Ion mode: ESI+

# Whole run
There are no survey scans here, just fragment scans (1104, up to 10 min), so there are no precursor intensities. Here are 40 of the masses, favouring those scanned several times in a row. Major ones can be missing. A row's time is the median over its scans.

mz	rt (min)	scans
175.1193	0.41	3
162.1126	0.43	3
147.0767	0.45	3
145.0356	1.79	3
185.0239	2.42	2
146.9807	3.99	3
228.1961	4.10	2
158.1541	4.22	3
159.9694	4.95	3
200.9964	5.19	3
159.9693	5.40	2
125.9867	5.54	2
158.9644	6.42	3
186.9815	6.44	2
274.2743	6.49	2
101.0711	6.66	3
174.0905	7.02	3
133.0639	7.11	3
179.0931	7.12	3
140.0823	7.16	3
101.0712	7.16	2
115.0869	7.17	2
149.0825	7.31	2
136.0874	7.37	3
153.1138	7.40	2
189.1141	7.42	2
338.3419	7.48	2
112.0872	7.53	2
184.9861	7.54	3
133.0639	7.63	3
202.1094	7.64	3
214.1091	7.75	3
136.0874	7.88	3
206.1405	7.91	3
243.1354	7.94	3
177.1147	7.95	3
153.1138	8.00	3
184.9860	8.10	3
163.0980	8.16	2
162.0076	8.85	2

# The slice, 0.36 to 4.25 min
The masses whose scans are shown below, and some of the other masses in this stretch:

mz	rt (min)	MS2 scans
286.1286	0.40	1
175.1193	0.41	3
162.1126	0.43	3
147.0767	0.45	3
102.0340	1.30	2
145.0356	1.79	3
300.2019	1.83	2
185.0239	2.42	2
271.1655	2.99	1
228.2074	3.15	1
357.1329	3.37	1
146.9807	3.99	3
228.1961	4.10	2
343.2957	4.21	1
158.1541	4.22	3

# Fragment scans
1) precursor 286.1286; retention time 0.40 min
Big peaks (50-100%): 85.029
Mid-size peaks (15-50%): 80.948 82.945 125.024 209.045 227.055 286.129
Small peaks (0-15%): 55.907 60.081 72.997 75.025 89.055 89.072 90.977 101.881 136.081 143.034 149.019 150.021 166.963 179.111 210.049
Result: Assigned ions: 227.055 C10H11O6+, 209.045 C10H9O5+, 143.034 C6H7O4+, 125.024 C6H5O3+, 85.029 C4H5O2+, 60.081 C3H10N+. Composition C13H20NO6+; not identified further. Estimated probability 0.95.

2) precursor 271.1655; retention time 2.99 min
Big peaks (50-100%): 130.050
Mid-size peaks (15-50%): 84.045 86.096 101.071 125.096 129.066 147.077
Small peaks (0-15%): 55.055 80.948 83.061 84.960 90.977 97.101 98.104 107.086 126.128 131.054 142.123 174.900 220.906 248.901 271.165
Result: Fragments: 147.077 C5H11N2O3+, 130.050 C5H8NO3+, 125.096 C8H13O+. Ion C13H23N2O4+, likely [M+H]+ of C13H22N2O4; structure open. Estimated probability 0.89. Likely class: Carboxylic acids and derivatives.

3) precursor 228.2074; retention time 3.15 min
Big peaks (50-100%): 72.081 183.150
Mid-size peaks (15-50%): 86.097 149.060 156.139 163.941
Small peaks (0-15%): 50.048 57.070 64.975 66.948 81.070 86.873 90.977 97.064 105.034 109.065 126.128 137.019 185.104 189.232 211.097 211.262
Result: Assigned ions: 183.150 C10H19N2O+, 156.139 C9H18NO+, 109.065 C7H9O+, 105.034 C7H5O+, 86.097 C5H12N+, 72.081 C4H10N+. Composition C12H26N3O+; not identified further. Estimated probability 0.92.

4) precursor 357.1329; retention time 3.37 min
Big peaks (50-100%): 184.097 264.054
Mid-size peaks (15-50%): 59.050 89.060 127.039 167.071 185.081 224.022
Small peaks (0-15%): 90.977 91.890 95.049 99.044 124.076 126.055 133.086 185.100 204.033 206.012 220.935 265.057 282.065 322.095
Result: Fragment formulas: 264.054 C9H14NO6S+, 184.097 C9H14NO3+. topiramate, C12H21NO8S, [M+NH4]+, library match (level 2). SMILES CC1(C)OC2COC3(COS(N)(=O)=O)OC(C)(C)OC3C2O1 Isomers are not excluded.

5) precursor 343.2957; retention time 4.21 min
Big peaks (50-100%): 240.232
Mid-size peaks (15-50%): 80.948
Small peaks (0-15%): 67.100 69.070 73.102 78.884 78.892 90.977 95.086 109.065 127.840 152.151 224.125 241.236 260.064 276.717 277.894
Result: Assigned ions: 240.232 C15H30NO+, 109.065 C7H9O+. Composition C19H39N2O3+; not identified further. Estimated probability 0.99. Likely class: Carboxylic acids and derivatives.

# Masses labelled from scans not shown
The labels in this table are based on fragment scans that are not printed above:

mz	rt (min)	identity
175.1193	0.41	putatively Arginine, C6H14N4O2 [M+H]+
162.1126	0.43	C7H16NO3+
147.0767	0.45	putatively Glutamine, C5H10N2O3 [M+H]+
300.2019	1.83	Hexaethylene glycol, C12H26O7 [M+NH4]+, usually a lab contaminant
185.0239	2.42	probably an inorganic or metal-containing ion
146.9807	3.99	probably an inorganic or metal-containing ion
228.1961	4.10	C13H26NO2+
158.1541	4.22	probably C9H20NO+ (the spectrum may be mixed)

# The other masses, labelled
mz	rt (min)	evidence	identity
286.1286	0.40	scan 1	C13H20NO6+
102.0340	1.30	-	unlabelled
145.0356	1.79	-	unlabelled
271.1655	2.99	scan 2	probably C13H22N2O4 [M+H]+
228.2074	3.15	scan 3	C12H26N3O+
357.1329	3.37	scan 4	putatively topiramate or an isomer, C12H21NO8S [M+NH4]+
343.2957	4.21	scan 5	C19H39N2O3+